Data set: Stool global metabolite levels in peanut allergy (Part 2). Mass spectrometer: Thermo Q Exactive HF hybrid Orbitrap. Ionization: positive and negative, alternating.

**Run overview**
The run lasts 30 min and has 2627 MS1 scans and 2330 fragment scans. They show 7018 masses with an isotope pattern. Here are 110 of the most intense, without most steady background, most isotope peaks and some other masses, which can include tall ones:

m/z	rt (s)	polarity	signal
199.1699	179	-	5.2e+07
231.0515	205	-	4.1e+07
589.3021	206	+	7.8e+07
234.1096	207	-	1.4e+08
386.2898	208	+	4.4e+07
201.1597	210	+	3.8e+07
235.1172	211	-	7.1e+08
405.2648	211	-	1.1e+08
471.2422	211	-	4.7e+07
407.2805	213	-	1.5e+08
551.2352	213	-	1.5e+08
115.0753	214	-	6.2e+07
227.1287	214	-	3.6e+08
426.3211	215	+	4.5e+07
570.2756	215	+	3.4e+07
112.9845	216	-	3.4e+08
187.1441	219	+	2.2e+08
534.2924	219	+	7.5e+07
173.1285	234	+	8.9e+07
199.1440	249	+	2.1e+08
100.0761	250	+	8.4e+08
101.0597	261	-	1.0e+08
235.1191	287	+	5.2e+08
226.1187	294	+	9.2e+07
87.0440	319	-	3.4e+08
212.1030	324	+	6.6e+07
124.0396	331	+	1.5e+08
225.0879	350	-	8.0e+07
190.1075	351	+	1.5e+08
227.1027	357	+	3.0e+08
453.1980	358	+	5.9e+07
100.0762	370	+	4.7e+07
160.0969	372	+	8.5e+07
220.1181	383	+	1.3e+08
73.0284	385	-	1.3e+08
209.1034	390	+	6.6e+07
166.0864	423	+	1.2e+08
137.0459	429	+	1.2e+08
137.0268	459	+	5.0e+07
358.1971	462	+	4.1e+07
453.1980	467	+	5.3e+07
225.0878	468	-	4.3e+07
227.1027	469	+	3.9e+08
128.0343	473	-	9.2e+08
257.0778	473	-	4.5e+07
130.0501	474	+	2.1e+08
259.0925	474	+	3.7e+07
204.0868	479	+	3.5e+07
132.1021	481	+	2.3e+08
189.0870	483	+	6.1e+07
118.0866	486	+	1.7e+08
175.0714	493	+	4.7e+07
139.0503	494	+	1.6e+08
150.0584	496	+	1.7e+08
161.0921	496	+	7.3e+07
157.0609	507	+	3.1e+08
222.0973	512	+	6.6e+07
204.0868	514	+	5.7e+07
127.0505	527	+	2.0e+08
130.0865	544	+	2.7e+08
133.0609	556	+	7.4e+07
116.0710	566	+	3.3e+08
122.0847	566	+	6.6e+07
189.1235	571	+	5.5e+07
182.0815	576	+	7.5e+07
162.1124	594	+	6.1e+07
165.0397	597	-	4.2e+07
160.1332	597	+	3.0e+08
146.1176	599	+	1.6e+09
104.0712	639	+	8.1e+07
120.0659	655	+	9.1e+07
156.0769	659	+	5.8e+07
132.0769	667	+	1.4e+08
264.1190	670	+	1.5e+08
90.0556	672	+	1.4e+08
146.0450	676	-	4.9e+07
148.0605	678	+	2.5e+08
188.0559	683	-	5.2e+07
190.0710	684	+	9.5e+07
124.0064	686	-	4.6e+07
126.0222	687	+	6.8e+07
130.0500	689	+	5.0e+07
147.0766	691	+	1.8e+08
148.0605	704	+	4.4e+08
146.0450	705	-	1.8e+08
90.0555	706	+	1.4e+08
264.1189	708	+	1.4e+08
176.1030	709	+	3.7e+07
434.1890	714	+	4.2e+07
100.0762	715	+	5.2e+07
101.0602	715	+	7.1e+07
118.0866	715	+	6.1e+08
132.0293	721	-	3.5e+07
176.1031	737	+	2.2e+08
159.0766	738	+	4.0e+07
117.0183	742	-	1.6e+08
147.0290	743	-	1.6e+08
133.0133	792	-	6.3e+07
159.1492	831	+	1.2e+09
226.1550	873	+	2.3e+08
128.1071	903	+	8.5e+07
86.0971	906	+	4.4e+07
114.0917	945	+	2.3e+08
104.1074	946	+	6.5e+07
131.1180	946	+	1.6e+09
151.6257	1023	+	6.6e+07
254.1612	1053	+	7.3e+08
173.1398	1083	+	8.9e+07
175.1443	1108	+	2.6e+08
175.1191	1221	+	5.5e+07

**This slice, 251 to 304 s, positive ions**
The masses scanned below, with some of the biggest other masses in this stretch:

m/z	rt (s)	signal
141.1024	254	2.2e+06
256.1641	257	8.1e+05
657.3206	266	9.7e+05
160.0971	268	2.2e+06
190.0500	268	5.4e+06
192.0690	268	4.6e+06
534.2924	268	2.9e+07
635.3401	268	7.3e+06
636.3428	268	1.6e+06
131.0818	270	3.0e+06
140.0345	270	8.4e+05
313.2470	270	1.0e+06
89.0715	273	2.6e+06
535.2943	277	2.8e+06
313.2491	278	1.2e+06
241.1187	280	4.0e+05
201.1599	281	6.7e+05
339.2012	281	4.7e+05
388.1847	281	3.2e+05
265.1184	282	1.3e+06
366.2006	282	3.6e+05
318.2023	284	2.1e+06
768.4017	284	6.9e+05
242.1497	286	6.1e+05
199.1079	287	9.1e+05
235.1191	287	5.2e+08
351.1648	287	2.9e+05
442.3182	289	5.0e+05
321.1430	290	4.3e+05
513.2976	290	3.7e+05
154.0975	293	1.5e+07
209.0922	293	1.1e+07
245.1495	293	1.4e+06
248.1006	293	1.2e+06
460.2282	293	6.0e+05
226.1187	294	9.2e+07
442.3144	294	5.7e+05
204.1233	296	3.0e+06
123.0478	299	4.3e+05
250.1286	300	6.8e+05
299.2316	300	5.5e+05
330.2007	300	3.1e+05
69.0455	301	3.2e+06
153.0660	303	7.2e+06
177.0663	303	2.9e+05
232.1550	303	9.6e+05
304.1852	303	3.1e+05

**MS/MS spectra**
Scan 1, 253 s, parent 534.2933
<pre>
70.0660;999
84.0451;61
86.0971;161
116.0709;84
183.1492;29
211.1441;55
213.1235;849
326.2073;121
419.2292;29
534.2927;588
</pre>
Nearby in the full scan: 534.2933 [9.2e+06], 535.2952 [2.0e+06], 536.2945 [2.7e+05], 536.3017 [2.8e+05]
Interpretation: Likely formula C26H39N5O7 ([M+H]+, ion C26H40N5O7+). Estimated probability 0.95.
Peak assignments:
  70.0660 = C4H8N+
  84.0451 = C4H6NO+
  86.0971 = C5H12N+
  116.0709 = C5H10NO2+
  211.1441 = C11H19N2O2+
  213.1235 = C10H17N2O3+
  326.2073 = C16H28N3O4+
  534.2927 = C26H40N5O7+ (precursor)

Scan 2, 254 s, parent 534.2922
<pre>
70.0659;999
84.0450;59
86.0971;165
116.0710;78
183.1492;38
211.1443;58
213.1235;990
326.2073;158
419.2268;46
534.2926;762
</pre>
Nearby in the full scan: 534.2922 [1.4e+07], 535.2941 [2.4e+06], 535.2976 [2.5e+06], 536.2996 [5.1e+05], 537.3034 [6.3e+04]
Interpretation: Likely formula C26H39N5O7 ([M+H]+, ion C26H40N5O7+). Estimated probability 0.95.
Peak assignments:
  70.0659 = C4H8N+
  84.0450 = C4H6NO+
  86.0971 = C5H12N+
  116.0710 = C5H10NO2+
  211.1443 = C11H19N2O2+
  213.1235 = C10H17N2O3+
  326.2073 = C16H28N3O4+
  534.2926 = C26H40N5O7+ (precursor)

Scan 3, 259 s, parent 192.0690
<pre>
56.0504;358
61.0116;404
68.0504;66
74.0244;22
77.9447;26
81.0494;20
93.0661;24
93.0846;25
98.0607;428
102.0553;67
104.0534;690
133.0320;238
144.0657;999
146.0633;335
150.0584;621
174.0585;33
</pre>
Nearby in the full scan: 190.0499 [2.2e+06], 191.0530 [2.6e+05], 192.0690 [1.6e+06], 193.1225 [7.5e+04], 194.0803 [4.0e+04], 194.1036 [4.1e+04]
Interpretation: Putatively N-acetyl-dl-methionine (C7H13NO3S, [M+H]+): C(CC(NC(C)=O)C(=O)O)SC Ambiguous: CCCC(=O)NC(CS)C(=O)O fits too.
Peak assignments:
  56.0504 = C3H6N+
  61.0116 = C2H5S+
  68.0504 = C4H6N+
  74.0244 = C2H4NO2+
  98.0607 = C5H8NO+ loss of C2H6O2S
  102.0553 = C4H8NO2+ loss of C3H6OS
  104.0534 = C4H10NS+ loss of C3H4O3
  133.0320 = C5H9O2S+ loss of C2H5NO
  144.0657 = C6H10NO3+ loss of CH4S
  146.0633 = C6H12NOS+ loss of CH2O2
  150.0584 = C5H12NO2S+ loss of C2H2O
  174.0585 = C7H12NO2S+ loss of H2O

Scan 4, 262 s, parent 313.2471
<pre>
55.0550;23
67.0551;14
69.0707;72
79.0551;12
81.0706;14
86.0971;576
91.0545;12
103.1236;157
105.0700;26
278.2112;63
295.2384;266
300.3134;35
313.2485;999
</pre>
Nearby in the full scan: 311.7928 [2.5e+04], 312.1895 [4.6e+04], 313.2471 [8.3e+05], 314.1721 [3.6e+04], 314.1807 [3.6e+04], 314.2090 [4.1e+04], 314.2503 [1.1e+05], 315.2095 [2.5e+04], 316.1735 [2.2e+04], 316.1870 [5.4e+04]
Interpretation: Composition C17H33N2O3+; not identified further. Estimated probability 0.98.
Peak assignments:
  69.0707 = C5H9+
  86.0971 = C5H12N+
  103.1236 = C5H15N2+
  105.0700 = C8H9+
  278.2112 = C17H28NO2+ loss of H2O + NH3
  295.2384 = C17H31N2O2+ loss of H2O
  313.2485 = C17H33N2O3+ (precursor)

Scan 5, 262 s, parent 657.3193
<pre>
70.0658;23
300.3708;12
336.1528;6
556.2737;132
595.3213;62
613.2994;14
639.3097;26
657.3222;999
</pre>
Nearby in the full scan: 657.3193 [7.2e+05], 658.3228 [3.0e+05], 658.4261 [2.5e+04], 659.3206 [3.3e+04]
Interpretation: Likely formula C30H46N6O9 ([M+Na]+, ion C30H46N6NaO9+). Estimated probability 0.89. Class: Polypeptides.
Peak assignments:
  70.0658 = C4H8N+
  556.2737 = C26H39N5NaO7+
  595.3213 = C29H44N6NaO6+ loss of CH2O3
  639.3097 = C30H44N6NaO8+ loss of H2O
  657.3222 = C30H46N6NaO9+ (precursor)

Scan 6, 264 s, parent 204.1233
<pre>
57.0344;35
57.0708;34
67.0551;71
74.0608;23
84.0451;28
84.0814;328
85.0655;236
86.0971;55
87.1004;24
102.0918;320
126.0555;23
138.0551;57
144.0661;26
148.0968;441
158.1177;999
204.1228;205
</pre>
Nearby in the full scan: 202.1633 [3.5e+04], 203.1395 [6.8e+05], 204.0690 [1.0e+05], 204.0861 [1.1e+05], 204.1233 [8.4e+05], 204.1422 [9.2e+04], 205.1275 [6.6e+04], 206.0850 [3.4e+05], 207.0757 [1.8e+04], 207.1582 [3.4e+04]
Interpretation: Composition C9H18NO4+; not identified further. Estimated probability 1.00. Class: Carboxylic acids and derivatives.
Peak assignments:
  67.0551 = C5H7+
  84.0814 = C5H10N+
  85.0655 = C5H9O+
  86.0971 = C5H12N+
  102.0918 = C5H12NO+
  138.0551 = C7H8NO2+
  148.0968 = C6H14NO3+ loss of C3H4O
  158.1177 = C8H16NO2+ loss of CH2O2
  204.1228 = C9H18NO4+ (precursor)

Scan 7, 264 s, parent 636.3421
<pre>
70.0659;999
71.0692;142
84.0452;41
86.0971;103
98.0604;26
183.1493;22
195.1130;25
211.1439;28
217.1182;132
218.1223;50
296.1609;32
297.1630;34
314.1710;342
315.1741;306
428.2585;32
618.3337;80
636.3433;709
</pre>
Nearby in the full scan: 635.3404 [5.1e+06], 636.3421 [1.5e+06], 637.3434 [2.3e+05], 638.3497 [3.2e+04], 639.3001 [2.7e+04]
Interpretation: Ion formula probably C30H47N6O9+. The selected precursor is its M+1 isotope peak. Estimated probability 0.65.

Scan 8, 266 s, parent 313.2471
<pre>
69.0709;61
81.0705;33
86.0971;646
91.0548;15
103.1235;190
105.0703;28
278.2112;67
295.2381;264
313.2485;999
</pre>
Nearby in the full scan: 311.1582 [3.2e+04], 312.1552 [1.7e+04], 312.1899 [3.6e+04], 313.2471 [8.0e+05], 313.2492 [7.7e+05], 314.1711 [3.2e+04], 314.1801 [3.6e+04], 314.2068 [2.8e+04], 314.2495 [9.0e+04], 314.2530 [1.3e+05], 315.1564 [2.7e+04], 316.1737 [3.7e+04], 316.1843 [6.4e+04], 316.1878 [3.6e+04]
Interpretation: Composition C17H33N2O3+; not identified further. Estimated probability 0.98.
Peak assignments:
  69.0709 = C5H9+
  81.0705 = C6H9+
  86.0971 = C5H12N+
  103.1235 = C5H15N2+
  105.0703 = C8H9+
  278.2112 = C17H28NO2+ loss of H2O + NH3
  295.2381 = C17H31N2O2+ loss of H2O
  313.2485 = C17H33N2O3+ (precursor)

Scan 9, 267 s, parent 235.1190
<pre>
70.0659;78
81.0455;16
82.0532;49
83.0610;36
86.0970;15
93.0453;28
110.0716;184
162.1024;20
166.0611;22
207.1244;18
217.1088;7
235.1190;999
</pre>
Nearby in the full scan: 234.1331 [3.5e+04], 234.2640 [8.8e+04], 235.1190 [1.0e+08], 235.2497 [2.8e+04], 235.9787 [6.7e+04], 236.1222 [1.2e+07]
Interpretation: Cyclo(his-pro), C11H14N4O2, [M+H]+, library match (level 2). SMILES O=C1NC(Cc2cnc[nH]2)C(=O)N2CCCC12.
Peak assignments:
  70.0659 = C4H8N+
  81.0455 = C4H5N2+
  83.0610 = C4H7N2+
  93.0453 = C5H5N2+
  110.0716 = C5H8N3+
  162.1024 = C9H12N3+ loss of C2H3NO2
  166.0611 = C7H8N3O2+ loss of C4H7N
  207.1244 = C10H15N4O+ loss of CO
  217.1088 = C11H13N4O+ loss of H2O
  235.1190 = C11H15N4O2+ (precursor)

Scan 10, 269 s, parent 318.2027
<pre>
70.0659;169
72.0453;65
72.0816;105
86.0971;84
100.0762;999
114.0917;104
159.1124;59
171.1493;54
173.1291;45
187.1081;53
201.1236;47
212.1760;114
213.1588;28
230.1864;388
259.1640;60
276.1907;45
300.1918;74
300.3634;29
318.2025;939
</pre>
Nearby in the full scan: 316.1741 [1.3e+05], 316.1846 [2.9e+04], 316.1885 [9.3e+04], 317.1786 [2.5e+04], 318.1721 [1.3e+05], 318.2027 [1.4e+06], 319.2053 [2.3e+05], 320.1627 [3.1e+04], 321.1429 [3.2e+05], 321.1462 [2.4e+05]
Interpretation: Composition C14H28N3O5+; not identified further. Estimated probability 0.98.
Peak assignments:
  70.0659 = C4H8N+
  72.0453 = C3H6NO+
  72.0816 = C4H10N+
  86.0971 = C5H12N+
  100.0762 = C5H10NO+
  114.0917 = C6H12NO+
  159.1124 = C7H15N2O2+
  171.1493 = C9H19N2O+
  173.1291 = C8H17N2O2+
  187.1081 = C8H15N2O3+
  201.1236 = C9H17N2O3+
  212.1760 = C11H22N3O+
  230.1864 = C11H24N3O2+ loss of C3H4O3
  300.1918 = C14H26N3O4+ loss of H2O
  318.2025 = C14H28N3O5+ (precursor)

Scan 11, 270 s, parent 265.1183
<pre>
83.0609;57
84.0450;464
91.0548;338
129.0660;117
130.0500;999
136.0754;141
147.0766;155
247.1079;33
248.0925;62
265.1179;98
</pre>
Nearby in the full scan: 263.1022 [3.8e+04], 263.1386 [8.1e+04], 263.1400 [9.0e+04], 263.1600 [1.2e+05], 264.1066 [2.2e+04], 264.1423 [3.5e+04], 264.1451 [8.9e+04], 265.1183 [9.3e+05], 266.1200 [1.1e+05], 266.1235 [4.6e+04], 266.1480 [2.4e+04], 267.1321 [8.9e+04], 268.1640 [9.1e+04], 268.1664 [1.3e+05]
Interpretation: Phenylacetylglutamine, C13H16N2O4, [M+H]+, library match (level 2). SMILES C(N)(=O)CCC(NC(=O)Cc1ccccc1)C(=O)O. (Organic acids and derivatives / Carboxylic acids and derivatives).
Peak assignments:
  83.0609 = C4H7N2+
  84.0450 = C4H6NO+
  91.0548 = C7H7+ benzyl/tropylium
  129.0660 = C5H9N2O2+
  130.0500 = C5H8NO3+ (piece *C(CCC(N)=O)C(=O)O)
  136.0754 = C8H10NO+ (piece *NC(=O)Cc1ccccc1)
  147.0766 = C5H11N2O3+ (piece *NC(CCC(N)=O)C(=O)O)
  247.1079 = C13H15N2O3+ loss of H2O
  248.0925 = C13H14NO4+ loss of NH3
  265.1179 = C13H17N2O4+ (precursor)

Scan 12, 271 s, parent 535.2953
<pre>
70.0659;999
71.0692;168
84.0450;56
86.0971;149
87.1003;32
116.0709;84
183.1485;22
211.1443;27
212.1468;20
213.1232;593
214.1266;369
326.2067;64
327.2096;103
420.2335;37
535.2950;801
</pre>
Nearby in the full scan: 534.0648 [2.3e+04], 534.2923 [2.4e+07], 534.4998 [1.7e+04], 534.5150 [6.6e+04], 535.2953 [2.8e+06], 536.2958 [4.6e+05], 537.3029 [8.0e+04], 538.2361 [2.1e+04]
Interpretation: Likely formula C26H39N5O7 ([M+H]+, ion C26H40N5O7+). The selected precursor is its M+1 isotope peak. Estimated probability 0.88.

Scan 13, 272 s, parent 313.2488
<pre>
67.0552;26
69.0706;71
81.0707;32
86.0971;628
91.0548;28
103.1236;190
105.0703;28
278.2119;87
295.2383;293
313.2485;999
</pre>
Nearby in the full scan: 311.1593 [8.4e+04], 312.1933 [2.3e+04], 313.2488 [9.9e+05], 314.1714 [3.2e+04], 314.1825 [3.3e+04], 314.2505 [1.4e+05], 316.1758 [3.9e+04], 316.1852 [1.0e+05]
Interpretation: Composition C17H33N2O3+; not identified further. Estimated probability 0.98.
Peak assignments:
  67.0552 = C5H7+
  69.0706 = C5H9+
  81.0707 = C6H9+
  86.0971 = C5H12N+
  91.0548 = C7H7+
  103.1236 = C5H15N2+
  105.0703 = C8H9+
  278.2119 = C17H28NO2+ loss of H2O + NH3
  295.2383 = C17H31N2O2+ loss of H2O
  313.2485 = C17H33N2O3+ (precursor)

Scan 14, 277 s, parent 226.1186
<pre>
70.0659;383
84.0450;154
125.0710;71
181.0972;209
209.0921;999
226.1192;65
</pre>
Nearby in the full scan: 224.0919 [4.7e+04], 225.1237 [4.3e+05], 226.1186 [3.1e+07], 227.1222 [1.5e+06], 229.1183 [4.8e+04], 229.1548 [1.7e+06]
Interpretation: Likely formula C10H15N3O3 ([M+H]+, ion C10H16N3O3+). Estimated probability 0.87. Class: Carboxylic acids and derivatives.
Candidates for C10H15N3O3 [M+H]+, with the chance of each:
  NC(=O)CCC1NC(=O)C2CCCN2C1=O (in silico), p=0.20
  NC(=O)C1CCC(=O)N2CCCC2C(=O)N1, p=0.04
  NC(=O)C1CCCN1C(=O)C1CCC(=O)N1, p=0.03
  something else, p=0.73
Peak assignments:
  70.0659 = C4H8N+
  84.0450 = C4H6NO+
  125.0710 = C6H9N2O+
  181.0972 = C9H13N2O2+ loss of CH3NO
  209.0921 = C10H13N2O3+ loss of NH3
  226.1192 = C10H16N3O3+ (precursor)

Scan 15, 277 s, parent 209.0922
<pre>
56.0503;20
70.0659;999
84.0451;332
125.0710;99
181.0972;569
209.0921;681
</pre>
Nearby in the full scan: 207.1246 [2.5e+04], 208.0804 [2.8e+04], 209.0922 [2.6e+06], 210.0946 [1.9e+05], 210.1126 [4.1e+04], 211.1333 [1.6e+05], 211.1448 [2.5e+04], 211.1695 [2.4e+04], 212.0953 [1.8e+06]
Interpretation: Appears at about the same time as scan 14, and together they fit one molecule, C10H15N3O3, as [M+H]+ there and [M+H-NH3]+ here. The ion is then C10H13N2O3+.
Peak assignments:
  70.0659 = C4H8N+
  84.0451 = C4H6NO+
  125.0710 = C6H9N2O+ loss of C4H4O2
  181.0972 = C9H13N2O2+ loss of CO
  209.0921 = C10H13N2O3+ (precursor)

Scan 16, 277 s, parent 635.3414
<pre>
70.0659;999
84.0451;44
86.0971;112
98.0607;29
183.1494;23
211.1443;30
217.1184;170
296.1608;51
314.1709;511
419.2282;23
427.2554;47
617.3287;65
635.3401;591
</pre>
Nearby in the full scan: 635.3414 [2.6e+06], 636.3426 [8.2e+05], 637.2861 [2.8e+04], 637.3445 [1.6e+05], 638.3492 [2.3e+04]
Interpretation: This mass peaks at the same time as that of scan 5, and the two masses fit one molecule, C30H46N6O9, as [M+Na]+ there and [M+H]+ here. So this ion is probably C30H47N6O9+.
Candidates for C30H46N6O9 [M+H]+, with the chance of each:
  CC(C)CC(NC(=O)C1CCCN1C(=O)C1CCC(=O)N1)C(=O)N1CCCC1C(=O)N1CCCC1C(=O)NC(C(=O)O)C(C)O (in silico), p=0.12
  something else, p=0.88
Peak assignments:
  70.0659 = C4H8N+
  84.0451 = C4H6NO+
  86.0971 = C5H12N+
  217.1184 = C9H17N2O4+
  296.1608 = C14H22N3O4+
  314.1709 = C14H24N3O5+
  427.2554 = C20H35N4O6+
  617.3287 = C30H45N6O8+ loss of H2O
  635.3401 = C30H47N6O9+ (precursor)

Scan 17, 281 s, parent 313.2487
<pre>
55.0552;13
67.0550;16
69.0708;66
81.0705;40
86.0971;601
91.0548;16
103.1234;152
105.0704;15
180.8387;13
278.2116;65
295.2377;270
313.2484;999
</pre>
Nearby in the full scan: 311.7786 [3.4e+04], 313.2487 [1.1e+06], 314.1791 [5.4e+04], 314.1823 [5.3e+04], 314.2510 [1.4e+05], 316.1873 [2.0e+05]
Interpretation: Composition C17H33N2O3+; not identified further. Estimated probability 0.98.
Peak assignments:
  69.0708 = C5H9+
  81.0705 = C6H9+
  86.0971 = C5H12N+
  103.1234 = C5H15N2+
  278.2116 = C17H28NO2+ loss of H2O + NH3
  295.2377 = C17H31N2O2+ loss of H2O
  313.2484 = C17H33N2O3+ (precursor)

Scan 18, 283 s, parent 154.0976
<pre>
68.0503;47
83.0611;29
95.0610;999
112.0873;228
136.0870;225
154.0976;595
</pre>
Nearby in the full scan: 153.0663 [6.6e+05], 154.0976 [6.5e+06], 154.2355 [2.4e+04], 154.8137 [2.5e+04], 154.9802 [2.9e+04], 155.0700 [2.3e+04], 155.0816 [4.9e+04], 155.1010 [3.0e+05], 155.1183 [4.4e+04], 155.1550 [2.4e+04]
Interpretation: Neutral formula C7H11N3O ([M+H]+); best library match N-Acetylhistamine, SMILES CC(O)=NCCc1cnc[nH]1.
Peak assignments:
  68.0503 = C4H6N+ loss of C3H6N2O
  83.0611 = C4H7N2+ (piece *Cc1cnc[nH]1)
  95.0610 = C5H7N2+ (piece *CCc1cnc[nH]1)
  112.0873 = C5H10N3+ loss of C2H2O
  136.0870 = C7H10N3+ loss of H2O
  154.0976 = C7H12N3O+ (precursor)

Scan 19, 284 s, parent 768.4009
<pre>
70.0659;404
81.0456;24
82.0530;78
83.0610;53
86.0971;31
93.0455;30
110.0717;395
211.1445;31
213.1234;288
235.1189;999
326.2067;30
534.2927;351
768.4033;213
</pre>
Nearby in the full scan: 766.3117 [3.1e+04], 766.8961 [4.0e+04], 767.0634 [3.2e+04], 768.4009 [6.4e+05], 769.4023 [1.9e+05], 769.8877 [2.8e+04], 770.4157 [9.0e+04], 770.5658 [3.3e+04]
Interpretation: Small ions: 83.0610 C4H7N2+, 70.0659 C4H8N+. Often a marker: 70.0659 (proline immonium); isomers are possible.

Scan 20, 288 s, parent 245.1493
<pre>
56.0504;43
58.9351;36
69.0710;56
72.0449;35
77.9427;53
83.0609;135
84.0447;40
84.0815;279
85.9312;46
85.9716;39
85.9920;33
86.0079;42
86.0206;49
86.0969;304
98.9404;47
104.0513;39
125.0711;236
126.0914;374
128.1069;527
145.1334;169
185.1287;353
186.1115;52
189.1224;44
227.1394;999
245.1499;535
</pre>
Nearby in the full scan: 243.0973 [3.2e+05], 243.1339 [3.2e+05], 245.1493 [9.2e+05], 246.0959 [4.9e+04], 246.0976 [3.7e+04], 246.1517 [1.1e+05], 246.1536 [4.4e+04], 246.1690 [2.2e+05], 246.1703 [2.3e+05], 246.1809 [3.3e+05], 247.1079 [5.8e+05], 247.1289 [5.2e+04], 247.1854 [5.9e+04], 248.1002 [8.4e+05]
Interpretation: Likely formula C11H20N2O4 ([M+H]+, ion C11H21N2O4+). Estimated probability 0.95.
Candidates for C11H20N2O4 [M+H]+, with the chance of each:
  CC(=O)NCCCCCNC(=O)CCC(=O)O (in silico), p=0.23
  something else, p=0.77
Peak assignments:
  56.0504 = C3H6N+
  83.0609 = C4H7N2+
  84.0815 = C5H10N+
  86.0969 = C5H12N+
  125.0711 = C6H9N2O+
  126.0914 = C7H12NO+
  128.1069 = C7H14NO+
  145.1334 = C7H17N2O+
  185.1287 = C9H17N2O2+ loss of C2H4O2
  227.1394 = C11H19N2O3+ loss of H2O
  245.1499 = C11H21N2O4+ (precursor)

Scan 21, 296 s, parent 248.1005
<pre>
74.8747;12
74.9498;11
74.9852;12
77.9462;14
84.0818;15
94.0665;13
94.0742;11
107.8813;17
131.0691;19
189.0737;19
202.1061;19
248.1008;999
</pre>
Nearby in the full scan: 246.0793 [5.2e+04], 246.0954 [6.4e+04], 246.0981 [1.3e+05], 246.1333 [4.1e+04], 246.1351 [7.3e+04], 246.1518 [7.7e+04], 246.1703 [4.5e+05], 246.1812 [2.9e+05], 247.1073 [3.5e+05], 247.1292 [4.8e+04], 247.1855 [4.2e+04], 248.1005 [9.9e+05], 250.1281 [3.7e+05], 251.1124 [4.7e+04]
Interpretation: This mass peaks at the same time as that of scan 14, and the two masses fit one molecule, C10H15N3O3, as [M+H]+ there and [M+Na]+ here. The ion is then C10H15N3NaO3+.

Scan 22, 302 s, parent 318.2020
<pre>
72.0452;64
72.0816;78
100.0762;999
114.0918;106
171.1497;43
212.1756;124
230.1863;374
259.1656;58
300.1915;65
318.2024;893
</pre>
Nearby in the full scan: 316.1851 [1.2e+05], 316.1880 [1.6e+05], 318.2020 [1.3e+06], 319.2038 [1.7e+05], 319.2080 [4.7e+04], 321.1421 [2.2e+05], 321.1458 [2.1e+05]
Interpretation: Composition C14H28N3O5+; not identified further. Estimated probability 0.98.
Peak assignments:
  72.0452 = C3H6NO+
  72.0816 = C4H10N+
  100.0762 = C5H10NO+
  114.0918 = C6H12NO+
  171.1497 = C9H19N2O+
  212.1756 = C11H22N3O+
  230.1863 = C11H24N3O2+ loss of C3H4O3
  259.1656 = C12H23N2O4+ loss of C2H5NO
  300.1915 = C14H26N3O4+ loss of H2O
  318.2024 = C14H28N3O5+ (precursor)

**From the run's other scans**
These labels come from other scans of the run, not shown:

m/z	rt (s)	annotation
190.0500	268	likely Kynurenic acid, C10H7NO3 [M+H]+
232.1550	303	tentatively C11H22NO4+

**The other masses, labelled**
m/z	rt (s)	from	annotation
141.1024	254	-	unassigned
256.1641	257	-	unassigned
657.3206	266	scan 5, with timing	probably [M+Na]+ of the molecule that gives 635.3401 (C30H46N6O9)
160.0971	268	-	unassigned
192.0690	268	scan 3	putatively N-acetyl-dl-methionine or an isomer, C7H13NO3S [M+H]+
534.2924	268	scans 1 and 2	probably C26H39N5O7 [M+H]+
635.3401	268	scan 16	probably C30H46N6O9 [M+H]+
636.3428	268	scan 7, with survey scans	probably an isotope peak of 635.3401
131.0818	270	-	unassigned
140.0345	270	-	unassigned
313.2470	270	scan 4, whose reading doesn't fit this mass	unassigned
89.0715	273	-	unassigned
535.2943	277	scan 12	perhaps an isotope peak of C26H40N5O7+
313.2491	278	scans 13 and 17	C17H33N2O3+
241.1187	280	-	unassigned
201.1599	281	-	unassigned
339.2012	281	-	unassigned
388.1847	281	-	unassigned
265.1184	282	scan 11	putatively Phenylacetylglutamine, C13H16N2O4 [M+H]+
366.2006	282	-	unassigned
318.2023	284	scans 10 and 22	C14H28N3O5+
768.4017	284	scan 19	unassigned
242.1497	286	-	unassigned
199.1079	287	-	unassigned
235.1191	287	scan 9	putatively Cyclo(his-pro), C11H14N4O2 [M+H]+
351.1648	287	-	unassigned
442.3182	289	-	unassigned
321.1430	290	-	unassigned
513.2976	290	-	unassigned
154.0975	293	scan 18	putatively N-Acetylhistamine, C7H11N3O [M+H]+
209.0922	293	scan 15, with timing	probably [M+H-NH3]+ of the molecule that gives 226.1187 (C10H15N3O3)
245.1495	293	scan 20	probably C11H20N2O4 [M+H]+
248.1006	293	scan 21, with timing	probably [M+Na]+ of the molecule that gives 226.1187 (C10H15N3O3)
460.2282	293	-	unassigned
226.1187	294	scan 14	probably C10H15N3O3 [M+H]+
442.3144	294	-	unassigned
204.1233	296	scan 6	C9H18NO4+
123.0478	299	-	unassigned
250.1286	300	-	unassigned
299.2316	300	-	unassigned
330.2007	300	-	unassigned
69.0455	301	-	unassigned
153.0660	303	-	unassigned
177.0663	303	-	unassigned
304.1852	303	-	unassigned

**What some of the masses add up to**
- At 268 s, 2 masses probably come from one molecule, C30H46N6O9: 635.3401 [M+H]+ and 657.3206 [M+Na]+.
- At 294 s, 3 masses probably come from one molecule, C10H15N3O3: 226.1187 [M+H]+, 248.1006 [M+Na]+ and 209.0922 [M+H-NH3]+.